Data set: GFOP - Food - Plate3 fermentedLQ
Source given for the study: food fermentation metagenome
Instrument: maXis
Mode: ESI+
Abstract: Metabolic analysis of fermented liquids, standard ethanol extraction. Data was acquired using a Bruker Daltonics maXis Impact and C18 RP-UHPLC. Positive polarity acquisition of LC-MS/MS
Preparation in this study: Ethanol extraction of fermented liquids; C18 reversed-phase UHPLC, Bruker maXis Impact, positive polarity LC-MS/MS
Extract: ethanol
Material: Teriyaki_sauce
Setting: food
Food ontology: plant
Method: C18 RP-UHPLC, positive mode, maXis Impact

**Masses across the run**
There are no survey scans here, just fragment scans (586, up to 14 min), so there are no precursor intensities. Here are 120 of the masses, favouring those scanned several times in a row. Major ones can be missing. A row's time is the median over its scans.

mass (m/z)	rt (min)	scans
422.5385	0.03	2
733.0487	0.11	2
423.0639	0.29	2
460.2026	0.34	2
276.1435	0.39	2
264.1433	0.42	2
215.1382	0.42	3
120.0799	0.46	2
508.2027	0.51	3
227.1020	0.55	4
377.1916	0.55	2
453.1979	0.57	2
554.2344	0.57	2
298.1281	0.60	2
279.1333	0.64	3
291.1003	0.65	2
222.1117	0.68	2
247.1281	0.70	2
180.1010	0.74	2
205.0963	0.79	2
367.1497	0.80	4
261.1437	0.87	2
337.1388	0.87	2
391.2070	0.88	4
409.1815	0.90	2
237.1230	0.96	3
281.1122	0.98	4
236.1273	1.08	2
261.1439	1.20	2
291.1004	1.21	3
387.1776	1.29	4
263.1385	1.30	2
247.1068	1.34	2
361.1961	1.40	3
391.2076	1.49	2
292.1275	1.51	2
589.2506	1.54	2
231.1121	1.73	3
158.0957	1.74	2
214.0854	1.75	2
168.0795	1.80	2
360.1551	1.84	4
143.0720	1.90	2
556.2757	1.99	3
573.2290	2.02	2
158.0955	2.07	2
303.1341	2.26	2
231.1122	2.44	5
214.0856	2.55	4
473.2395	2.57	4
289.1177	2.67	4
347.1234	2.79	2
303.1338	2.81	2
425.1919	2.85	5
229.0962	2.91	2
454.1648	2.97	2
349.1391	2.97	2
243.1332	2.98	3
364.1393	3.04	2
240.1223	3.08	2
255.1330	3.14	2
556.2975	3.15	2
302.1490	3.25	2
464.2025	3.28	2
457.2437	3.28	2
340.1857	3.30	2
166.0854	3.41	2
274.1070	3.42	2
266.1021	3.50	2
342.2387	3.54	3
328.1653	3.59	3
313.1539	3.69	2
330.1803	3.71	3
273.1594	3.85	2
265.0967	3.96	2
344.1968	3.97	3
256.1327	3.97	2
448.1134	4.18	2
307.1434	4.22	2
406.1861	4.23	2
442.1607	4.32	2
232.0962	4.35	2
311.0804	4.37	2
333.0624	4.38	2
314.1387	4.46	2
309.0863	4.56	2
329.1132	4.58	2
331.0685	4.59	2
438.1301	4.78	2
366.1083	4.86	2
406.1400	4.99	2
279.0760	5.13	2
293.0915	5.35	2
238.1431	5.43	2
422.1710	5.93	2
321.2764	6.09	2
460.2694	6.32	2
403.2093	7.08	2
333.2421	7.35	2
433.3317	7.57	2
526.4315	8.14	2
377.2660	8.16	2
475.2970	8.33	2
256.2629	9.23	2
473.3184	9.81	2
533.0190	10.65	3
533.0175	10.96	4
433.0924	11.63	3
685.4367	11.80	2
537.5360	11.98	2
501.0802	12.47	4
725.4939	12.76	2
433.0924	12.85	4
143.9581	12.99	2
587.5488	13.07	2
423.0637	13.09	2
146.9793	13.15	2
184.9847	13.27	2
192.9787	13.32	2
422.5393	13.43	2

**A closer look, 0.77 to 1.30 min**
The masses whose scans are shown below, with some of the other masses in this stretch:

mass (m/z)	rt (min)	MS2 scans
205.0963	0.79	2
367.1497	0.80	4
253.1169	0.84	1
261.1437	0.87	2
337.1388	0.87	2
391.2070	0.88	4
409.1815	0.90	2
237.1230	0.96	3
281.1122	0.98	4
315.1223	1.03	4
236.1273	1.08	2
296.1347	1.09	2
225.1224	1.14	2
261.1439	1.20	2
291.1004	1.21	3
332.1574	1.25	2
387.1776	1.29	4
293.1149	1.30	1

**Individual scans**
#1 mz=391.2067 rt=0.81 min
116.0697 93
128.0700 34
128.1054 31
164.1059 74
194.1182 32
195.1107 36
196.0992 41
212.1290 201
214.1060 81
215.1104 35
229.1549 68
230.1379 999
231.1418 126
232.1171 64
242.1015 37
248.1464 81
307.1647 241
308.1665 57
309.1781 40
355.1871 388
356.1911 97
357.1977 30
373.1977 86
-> C17H31N2O8+; most likely C17H30N2O8 as [M+H]+. No structure assigned. (p = 0.93). Class: Carboxylic acids and derivatives.
Structure candidates for C17H30N2O8 [M+H]+, most likely first: 0.17 CC(C)CC(NCC(=O)C(O)C(O)C(O)CO)C(=O)N1CCCC1C(=O)O (in silico) | 0.03 CCC(C)C(NCC(=O)C(O)C(O)C(O)CO)C(=O)N1CCCC1C(=O)O (in silico) | 0.80 something else
Fragment ions: 116.0697 = C5H10NO2+ | 164.1059 = C10H14NO+ | 212.1290 = C14H16N2+• | 214.1060 = C10H16NO4+ | 230.1379 = C11H20NO4+ | 232.1171 = C10H18NO5+ | 307.1647 = C16H23N2O4+ | 309.1781 = C16H25N2O4+

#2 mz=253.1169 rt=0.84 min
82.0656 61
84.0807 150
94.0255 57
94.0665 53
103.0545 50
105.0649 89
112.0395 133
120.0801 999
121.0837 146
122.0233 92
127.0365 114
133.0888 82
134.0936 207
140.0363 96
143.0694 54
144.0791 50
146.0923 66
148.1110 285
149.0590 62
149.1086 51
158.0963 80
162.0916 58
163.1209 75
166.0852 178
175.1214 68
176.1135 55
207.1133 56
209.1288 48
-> Tentatively Ser-phe, NC(CO)C(=O)NC(Cc1ccccc1)C(=O)O or a related isomer (C12H16N2O4, [M+H]+). (p = 0.62). Class: Carboxylic acids and derivatives.
Structure candidates for C12H16N2O4 [M+H]+, most likely first: 0.37 Ser-phe, NC(CO)C(=O)NC(Cc1ccccc1)C(=O)O | 0.03 H-Phe-Ser-OH, NC(Cc1ccccc1)C(=O)NC(CO)C(=O)O | 0.60 something else
Fragment ions: 82.0656 = C5H8N+ | 84.0807 = C5H10N+ | 103.0545 = C8H7+ | 105.0649 = C3H9N2O2+ | 112.0395 = C5H6NO2+ | 120.0801 = C8H10N+ | 122.0233 = C6H4NO2+ | 143.0694 = C7H11O3+ | 144.0791 = C10H10N+ | 148.1110 = C10H14N+ | 149.0590 = C9H9O2+ | 158.0963 = C11H12N+ (loss of CH5NO4) | 166.0852 = C9H12NO2+ (loss of C3H5NO2) | 175.1214 = C11H15N2+ (loss of CH2O4)

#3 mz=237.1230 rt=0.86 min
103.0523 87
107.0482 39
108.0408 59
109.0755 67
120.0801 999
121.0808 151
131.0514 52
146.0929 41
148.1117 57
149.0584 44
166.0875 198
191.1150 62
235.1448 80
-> C12H17N2O3+; most likely C12H16N2O3 as [M+H]+. No structure assigned. This scan alone may not settle the call. (p = 0.85).
Structure candidates for C12H16N2O3 [M+H]+, most likely first: 0.25 beta-Ala-Phe, NCCC(=O)NC(Cc1ccccc1)C(=O)O | 0.23 Ala-phe, CC(N)C(=O)NC(Cc1ccccc1)C(=O)O | 0.03 2-(ethylcarbamoylamino)-3-phenylpropanoic acid, CCNC(=O)NC(Cc1ccccc1)C(=O)O | 0.49 something else
Fragment ions: 109.0755 = C6H9N2+ | 120.0801 = C8H10N+ | 148.1117 = C10H14N+ (loss of C2H3NO3) | 149.0584 = C9H9O2+ (loss of C3H8N2O)

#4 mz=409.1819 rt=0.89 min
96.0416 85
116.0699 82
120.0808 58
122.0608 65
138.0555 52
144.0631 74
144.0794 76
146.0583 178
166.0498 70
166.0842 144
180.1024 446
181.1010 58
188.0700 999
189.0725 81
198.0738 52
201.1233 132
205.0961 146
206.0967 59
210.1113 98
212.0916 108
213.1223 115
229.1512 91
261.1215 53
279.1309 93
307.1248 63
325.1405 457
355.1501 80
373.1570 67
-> By mass alone: 144.0794 C10H10N+, 120.0808 C8H10N+, 116.0699 C5H10NO2+.

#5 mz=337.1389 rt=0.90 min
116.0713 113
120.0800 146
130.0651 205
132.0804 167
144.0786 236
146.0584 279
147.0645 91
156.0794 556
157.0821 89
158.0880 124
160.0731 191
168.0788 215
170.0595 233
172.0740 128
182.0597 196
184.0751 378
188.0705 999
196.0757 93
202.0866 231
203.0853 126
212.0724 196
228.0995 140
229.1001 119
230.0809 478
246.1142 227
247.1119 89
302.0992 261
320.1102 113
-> By mass alone: 156.0794 C11H10N+, 132.0804 C9H10N+, 130.0651 C9H8N+, 120.0800 C8H10N+. Possible markers: 130.0651 (indole methylene).

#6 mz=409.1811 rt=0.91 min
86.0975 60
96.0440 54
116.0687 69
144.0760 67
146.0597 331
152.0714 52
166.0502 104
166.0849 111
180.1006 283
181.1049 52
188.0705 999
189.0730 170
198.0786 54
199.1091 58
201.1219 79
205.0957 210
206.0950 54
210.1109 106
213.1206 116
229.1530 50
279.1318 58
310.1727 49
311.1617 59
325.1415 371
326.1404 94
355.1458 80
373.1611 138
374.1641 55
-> By mass alone: 144.0760 C5H10N3O2+, 96.0440 C5H6NO+.

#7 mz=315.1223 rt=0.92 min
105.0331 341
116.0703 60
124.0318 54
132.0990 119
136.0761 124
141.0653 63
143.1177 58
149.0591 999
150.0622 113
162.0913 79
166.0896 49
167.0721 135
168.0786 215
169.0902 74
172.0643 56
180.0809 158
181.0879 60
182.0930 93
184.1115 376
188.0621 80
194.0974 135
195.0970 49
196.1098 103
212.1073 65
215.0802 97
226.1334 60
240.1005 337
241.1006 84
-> Best ion formula, uncertain: C18H19O5+.

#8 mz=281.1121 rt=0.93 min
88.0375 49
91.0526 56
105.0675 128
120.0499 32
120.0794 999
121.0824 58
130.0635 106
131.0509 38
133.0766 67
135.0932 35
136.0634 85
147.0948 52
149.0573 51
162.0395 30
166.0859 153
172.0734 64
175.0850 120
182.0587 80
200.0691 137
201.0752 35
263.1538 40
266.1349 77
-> Best ion formula, uncertain: C13H17N2O5+. The call may need more than this one scan. (p = 0.63).
Structure candidates for C13H16N2O5 [M+H]+, most likely first: 0.10 beta-aspartyl-phenylalanine, NC(CC(=O)NC(Cc1ccccc1)C(=O)O)C(=O)O | 0.03 Asp-Phe, NC(CC(=O)O)C(=O)NC(Cc1ccccc1)C(=O)O | 0.87 something else
Fragment ions: 120.0794 = C8H10N+ | 130.0635 = C9H8N+ | 166.0859 = C9H12NO2+ | 175.0850 = C10H11N2O+ | 182.0587 = C12H8NO+ | 200.0691 = C12H10NO2+

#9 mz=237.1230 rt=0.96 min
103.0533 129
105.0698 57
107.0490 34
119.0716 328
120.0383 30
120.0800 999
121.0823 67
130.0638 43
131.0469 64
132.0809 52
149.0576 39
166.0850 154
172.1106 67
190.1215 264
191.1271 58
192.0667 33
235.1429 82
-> C12H17N2O3+; most likely C12H16N2O3 as [M+H]+. No structure assigned. (p = 0.94).
Fragment ions: 103.0533 = C8H7+ | 105.0698 = C8H9+ | 119.0716 = C8H9N+• | 120.0800 = C8H10N+ | 130.0638 = C9H8N+ | 132.0809 = C9H10N+ | 166.0850 = C9H12NO2+ (loss of C3H5NO)

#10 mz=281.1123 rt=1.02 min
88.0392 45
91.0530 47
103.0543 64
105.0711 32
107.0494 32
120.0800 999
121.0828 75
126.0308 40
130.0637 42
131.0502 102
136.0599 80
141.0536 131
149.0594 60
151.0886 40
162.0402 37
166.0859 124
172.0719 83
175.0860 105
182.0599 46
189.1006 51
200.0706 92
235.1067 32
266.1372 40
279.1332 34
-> Formula C13H16N2O5, ion [M+H]+. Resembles Asp-Phe (NC(CC(=O)O)C(O)=NC(Cc1ccccc1)C(=O)O) but not peak for peak; possibly an isomer. Compound class: Carboxylic acids and derivatives.
Fragment ions: 88.0392 = C3H6NO2+ | 91.0530 = C7H7+ | 103.0543 = C8H7+ | 107.0494 = C7H7O+ | 120.0800 = C8H10N+ | 130.0637 = C9H8N+ | 149.0594 = C9H9O2+ | 166.0859 = C9H12NO2+ | 175.0860 = C10H11N2O+ | 182.0599 = C12H8NO+ | 189.1006 = C11H13N2O+ (loss of C2H4O4) | 235.1067 = C12H15N2O3+ (loss of CH2O2)

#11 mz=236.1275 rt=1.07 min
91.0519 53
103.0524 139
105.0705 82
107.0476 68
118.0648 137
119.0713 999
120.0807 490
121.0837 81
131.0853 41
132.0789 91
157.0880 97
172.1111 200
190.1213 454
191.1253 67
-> Best ion formula, uncertain: C13H18NO3+. The call may need more than this one scan. (p = 0.67).
Structure candidates for C13H17NO3 [M+H]+, most likely first: 0.11 CC(=O)C(C)NC(Cc1ccccc1)C(=O)O (in silico) | 0.89 something else
Fragment ions: 107.0476 = C7H7O+ | 118.0648 = C8H8N+ | 120.0807 = C8H10N+ | 131.0853 = C10H11+ | 172.1111 = C12H14N+ (loss of CH2O2 + H2O) | 190.1213 = C12H16NO+ (loss of CH2O2)

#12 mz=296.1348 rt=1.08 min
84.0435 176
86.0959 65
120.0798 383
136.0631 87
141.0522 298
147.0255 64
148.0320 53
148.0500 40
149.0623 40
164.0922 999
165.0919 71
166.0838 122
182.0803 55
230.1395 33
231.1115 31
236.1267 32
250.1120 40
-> C12H18N5O4+; most likely C12H17N5O4 as [M+H]+. No structure assigned. (p = 0.89).
Structure candidates for C12H17N5O4 [M+H]+, most likely first: 0.16 N6,N6-Dimethyladenosine, CN(C)c1ncnc2c1ncn2C1OC(CO)C(O)C1O | 0.03 n6-ethyladenosine, CCNc1ncnc2c1ncn2C1OC(CO)C(O)C1O | 0.81 something else
Fragment ions: 84.0435 = C4H6NO+ | 86.0959 = C5H12N+ | 120.0798 = C8H10N+ | 141.0522 = C5H7N3O2+• | 164.0922 = C7H10N5+ | 166.0838 = C7H10N4O+• | 182.0803 = C9H12NO3+

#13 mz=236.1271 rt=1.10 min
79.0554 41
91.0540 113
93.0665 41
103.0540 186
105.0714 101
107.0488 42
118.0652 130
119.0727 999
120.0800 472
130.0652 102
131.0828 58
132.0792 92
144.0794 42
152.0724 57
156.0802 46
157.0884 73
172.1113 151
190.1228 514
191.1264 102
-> C13H18NO3+; most likely C13H17NO3 as [M+H]+. No structure assigned. (p = 0.91). Class: Carboxylic acids and derivatives.
Structure candidates for C13H17NO3 [M+H]+, most likely first: 0.19 CC(=O)C(C)NC(Cc1ccccc1)C(=O)O (in silico) | 0.81 something else
Fragment ions: 91.0540 = C7H7+ | 103.0540 = C8H7+ | 107.0488 = C7H7O+ | 118.0652 = C8H8N+ | 119.0727 = C8H9N+• | 120.0800 = C8H10N+ | 130.0652 = C9H8N+ | 132.0792 = C9H10N+ | 144.0794 = C10H10N+ (loss of C3H8O3) | 156.0802 = C11H10N+ | 172.1113 = C12H14N+ (loss of CH2O2 + H2O)

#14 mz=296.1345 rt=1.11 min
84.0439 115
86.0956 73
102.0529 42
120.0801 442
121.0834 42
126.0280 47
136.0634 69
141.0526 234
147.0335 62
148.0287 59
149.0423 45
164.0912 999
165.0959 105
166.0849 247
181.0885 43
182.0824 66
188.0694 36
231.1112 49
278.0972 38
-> C12H18N5O4+; most likely C12H17N5O4 as [M+H]+. No structure assigned. (p = 0.90).
Structure candidates for C12H17N5O4 [M+H]+, most likely first: 0.16 N6,N6-Dimethyladenosine, CN(C)c1ncnc2c1ncn2C1OC(CO)C(O)C1O | 0.03 n6-ethyladenosine, CCNc1ncnc2c1ncn2C1OC(CO)C(O)C1O | 0.81 something else
Fragment ions: 84.0439 = C4H6NO+ | 86.0956 = C5H12N+ | 120.0801 = C8H10N+ | 141.0526 = C5H7N3O2+• | 166.0849 = C9H12NO2+

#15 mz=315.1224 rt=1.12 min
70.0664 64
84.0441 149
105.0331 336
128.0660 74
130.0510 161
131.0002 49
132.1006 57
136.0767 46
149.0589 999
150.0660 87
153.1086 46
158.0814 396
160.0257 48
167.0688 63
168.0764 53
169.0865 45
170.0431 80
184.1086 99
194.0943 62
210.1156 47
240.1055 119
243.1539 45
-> Likely Diethylene glycol dibenzoate, O=C(OCCOCCOC(=O)c1ccccc1)c1ccccc1 or a close isomer (C18H18O5, [M+H]+). (p = 0.71).
Structure candidates for C18H18O5 [M+H]+, most likely first: 0.44 Diethylene glycol dibenzoate, O=C(OCCOCCOC(=O)c1ccccc1)c1ccccc1 | 0.56 something else
Fragment ions: 105.0331 = C7H5O+ | 149.0589 = C9H9O2+ | 167.0688 = C9H11O3+

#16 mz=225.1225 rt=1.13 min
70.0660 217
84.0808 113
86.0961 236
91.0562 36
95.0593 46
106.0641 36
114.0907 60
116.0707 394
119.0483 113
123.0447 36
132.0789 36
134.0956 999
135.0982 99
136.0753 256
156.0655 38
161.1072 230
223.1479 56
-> C11H17N2O3+; most likely C11H16N2O3 as [M+H]+. No structure assigned. (p = 0.73). Class: Carboxylic acids and derivatives.
Fragment ions: 84.0808 = C5H10N+ | 86.0961 = C5H12N+ | 95.0593 = C5H7N2+ | 114.0907 = C6H12NO+ | 116.0707 = C5H10NO2+ | 119.0483 = C8H7O+ | 134.0956 = C9H12N+ (loss of C2H5NO3) | 136.0753 = C8H10NO+ (loss of C3H7NO2) | 161.1072 = C10H13N2+ (loss of CH2O2 + H2O)

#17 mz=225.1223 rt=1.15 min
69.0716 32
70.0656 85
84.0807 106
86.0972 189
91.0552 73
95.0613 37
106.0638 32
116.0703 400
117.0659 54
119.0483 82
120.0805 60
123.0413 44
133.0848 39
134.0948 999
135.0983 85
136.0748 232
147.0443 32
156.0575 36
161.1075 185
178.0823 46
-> C11H17N2O3+; most likely C11H16N2O3 as [M+H]+. No structure assigned. This scan alone may not settle the call. (p = 0.88).
Fragment ions: 70.0656 = C4H8N+ | 84.0807 = C5H10N+ | 116.0703 = C5H10NO2+ | 117.0659 = C4H9N2O2+ | 119.0483 = C8H7O+ | 120.0805 = C8H10N+ | 134.0948 = C9H12N+ (loss of C2H5NO3) | 136.0748 = C8H10NO+ (loss of C3H7NO2)

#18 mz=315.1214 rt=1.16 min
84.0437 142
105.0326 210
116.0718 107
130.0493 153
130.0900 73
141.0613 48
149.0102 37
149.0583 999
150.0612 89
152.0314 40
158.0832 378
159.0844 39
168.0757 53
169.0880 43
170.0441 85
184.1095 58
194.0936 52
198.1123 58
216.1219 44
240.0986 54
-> Tentatively Diethylene glycol dibenzoate, O=C(OCCOCCOC(=O)c1ccccc1)c1ccccc1 or a related isomer (C18H18O5, [M+H]+). This scan alone may not settle the call. (p = 0.60).
Structure candidates for C18H18O5 [M+H]+, most likely first: 0.36 Diethylene glycol dibenzoate, O=C(OCCOCCOC(=O)c1ccccc1)c1ccccc1 | 0.64 something else
Fragment ions: 105.0326 = C7H5O+ | 149.0583 = C9H9O2+

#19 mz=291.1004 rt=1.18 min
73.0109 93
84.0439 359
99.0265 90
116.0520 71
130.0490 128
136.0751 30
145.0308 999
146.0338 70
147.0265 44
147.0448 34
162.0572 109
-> C11H19N2O5S+; most likely C11H18N2O5S as [M+H]+. No structure assigned. (p = 0.97). Class: Carboxylic acids and derivatives.
Structure candidates for C11H18N2O5S [M+H]+, most likely first: 0.60 CC=CSCC(NC(=O)CCC(N)C(=O)O)C(=O)O | 0.40 something else
Fragment ions: 73.0109 = C3H5S+ | 84.0439 = C4H6NO+ | 99.0265 = C5H7S+ | 116.0520 = C5H10NS+ | 130.0490 = C5H8NO3+ | 145.0308 = C6H9O2S+ | 147.0265 = C9H7S+ | 162.0572 = C6H12NO2S+

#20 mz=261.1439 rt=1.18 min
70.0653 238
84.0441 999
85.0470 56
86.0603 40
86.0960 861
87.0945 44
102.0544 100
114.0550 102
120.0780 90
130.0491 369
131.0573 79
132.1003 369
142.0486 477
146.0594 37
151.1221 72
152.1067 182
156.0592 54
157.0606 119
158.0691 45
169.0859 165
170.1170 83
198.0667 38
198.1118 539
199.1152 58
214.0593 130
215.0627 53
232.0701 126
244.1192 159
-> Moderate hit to gamma-Glutamylleucine, CC(C)CC(NC(=O)CCC(N)C(=O)O)C(=O)O; C11H20N2O5 as [M+H]+. The formula is firmer than the structure. Compound class: Organic acids and derivatives > Carboxylic acids and derivatives.
Fragment ions: 84.0441 = C4H6NO+ | 86.0960 = C5H12N+ | 114.0550 = C5H8NO2+ | 130.0491 = C5H8NO3+ | 132.1003 = C6H14NO2+ | 142.0486 = C6H8NO3+ | 152.1067 = C9H14NO+ | 170.1170 = C9H16NO2+ (loss of C2H5NO3) | 198.1118 = C10H16NO3+ (loss of CH5NO2)

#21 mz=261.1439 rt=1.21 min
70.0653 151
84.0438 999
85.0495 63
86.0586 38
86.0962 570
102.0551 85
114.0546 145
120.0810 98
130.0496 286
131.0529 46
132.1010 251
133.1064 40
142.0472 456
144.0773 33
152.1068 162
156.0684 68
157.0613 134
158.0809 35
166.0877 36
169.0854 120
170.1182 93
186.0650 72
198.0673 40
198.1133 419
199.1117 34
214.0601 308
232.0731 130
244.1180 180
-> Likely gamma-Glutamylleucine, CC(C)CC(NC(=O)CCC(N)C(=O)O)C(=O)O or a close isomer (C11H20N2O5, [M+H]+). (p = 0.89). Class: Carboxylic acids and derivatives.
Structure candidates for C11H20N2O5 [M+H]+, most likely first: 0.46 gamma-Glutamylleucine, CC(C)CC(NC(=O)CCC(N)C(=O)O)C(=O)O | 0.05 gamma-Glu-Ile, CCC(C)C(NC(=O)CCC(N)C(=O)O)C(=O)O | 0.04 CC(C)CC(NC(CCC(N)=O)C(=O)O)C(=O)O | 0.03 Glu-Leu, CC(C)CC(NC(=O)C(N)CCC(=O)O)C(=O)O | 0.42 something else
Fragment ions: 70.0653 = C4H8N+ | 84.0438 = C4H6NO+ | 86.0962 = C5H12N+ | 102.0551 = C4H8NO2+ | 114.0546 = C5H8NO2+ | 120.0810 = C8H10N+ | 130.0496 = C5H8NO3+ | 132.1010 = C6H14NO2+ | 152.1068 = C9H14NO+ | 169.0854 = C9H13O3+ (loss of C2H8N2O2)

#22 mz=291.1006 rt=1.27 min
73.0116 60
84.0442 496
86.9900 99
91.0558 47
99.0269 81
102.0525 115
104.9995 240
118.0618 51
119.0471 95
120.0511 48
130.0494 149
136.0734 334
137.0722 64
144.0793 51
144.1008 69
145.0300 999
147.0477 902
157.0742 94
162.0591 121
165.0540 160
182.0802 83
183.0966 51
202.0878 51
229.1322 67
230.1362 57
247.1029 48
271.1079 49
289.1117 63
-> [M+H]+ of C11H18N2O5S; best candidate, uncertain: CC=CSCC(NC(=O)CCC(N)C(=O)O)C(=O)O. (p = 0.60). Class: Carboxylic acids and derivatives. This scan alone may not settle the call.
Structure candidates for C11H18N2O5S [M+H]+, most likely first: 0.60 CC=CSCC(NC(=O)CCC(N)C(=O)O)C(=O)O | 0.40 something else
Fragment ions: 84.0442 = C4H6NO+ | 86.9900 = C3H3OS+ | 104.9995 = C3H5O2S+ | 130.0494 = C5H8NO3+ | 144.0793 = C10H10N+ | 144.1008 = C7H14NO2+ | 145.0300 = C6H9O2S+ | 165.0540 = C9H9O3+ | 182.0802 = C9H12NO3+ | 183.0966 = C5H15N2O5+ | 202.0878 = C9H16NO2S+ (loss of C2H3NO3)

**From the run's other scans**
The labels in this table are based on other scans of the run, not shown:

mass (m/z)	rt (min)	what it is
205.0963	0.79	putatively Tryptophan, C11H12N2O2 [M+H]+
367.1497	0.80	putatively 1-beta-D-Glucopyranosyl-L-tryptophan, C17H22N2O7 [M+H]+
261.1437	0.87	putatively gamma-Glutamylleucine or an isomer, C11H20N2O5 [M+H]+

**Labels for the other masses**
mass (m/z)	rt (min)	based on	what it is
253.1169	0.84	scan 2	tentatively Ser-phe or an isomer, C12H16N2O4 [M+H]+
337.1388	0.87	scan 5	no label
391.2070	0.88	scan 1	probably C17H30N2O8 [M+H]+
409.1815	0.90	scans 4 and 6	no label
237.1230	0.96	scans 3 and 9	probably C12H16N2O3 [M+H]+
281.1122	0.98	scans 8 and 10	tentatively Asp-Phe or an isomer, C13H16N2O5 [M+H]+
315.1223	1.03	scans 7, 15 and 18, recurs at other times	likely Diethylene glycol dibenzoate or an isomer, C18H18O5 [M+H]+, usually a lab contaminant (perhaps background, or a peak's tail)
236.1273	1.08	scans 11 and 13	probably C13H17NO3 [M+H]+
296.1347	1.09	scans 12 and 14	probably C12H17N5O4 [M+H]+
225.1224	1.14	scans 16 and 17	probably C11H16N2O3 [M+H]+
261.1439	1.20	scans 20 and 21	likely gamma-Glutamylleucine or an isomer, C11H20N2O5 [M+H]+
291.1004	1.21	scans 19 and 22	tentatively CC=CSCC(NC(=O)CCC(N)C(=O)O)C(=O)O, C11H18N2O5S [M+H]+
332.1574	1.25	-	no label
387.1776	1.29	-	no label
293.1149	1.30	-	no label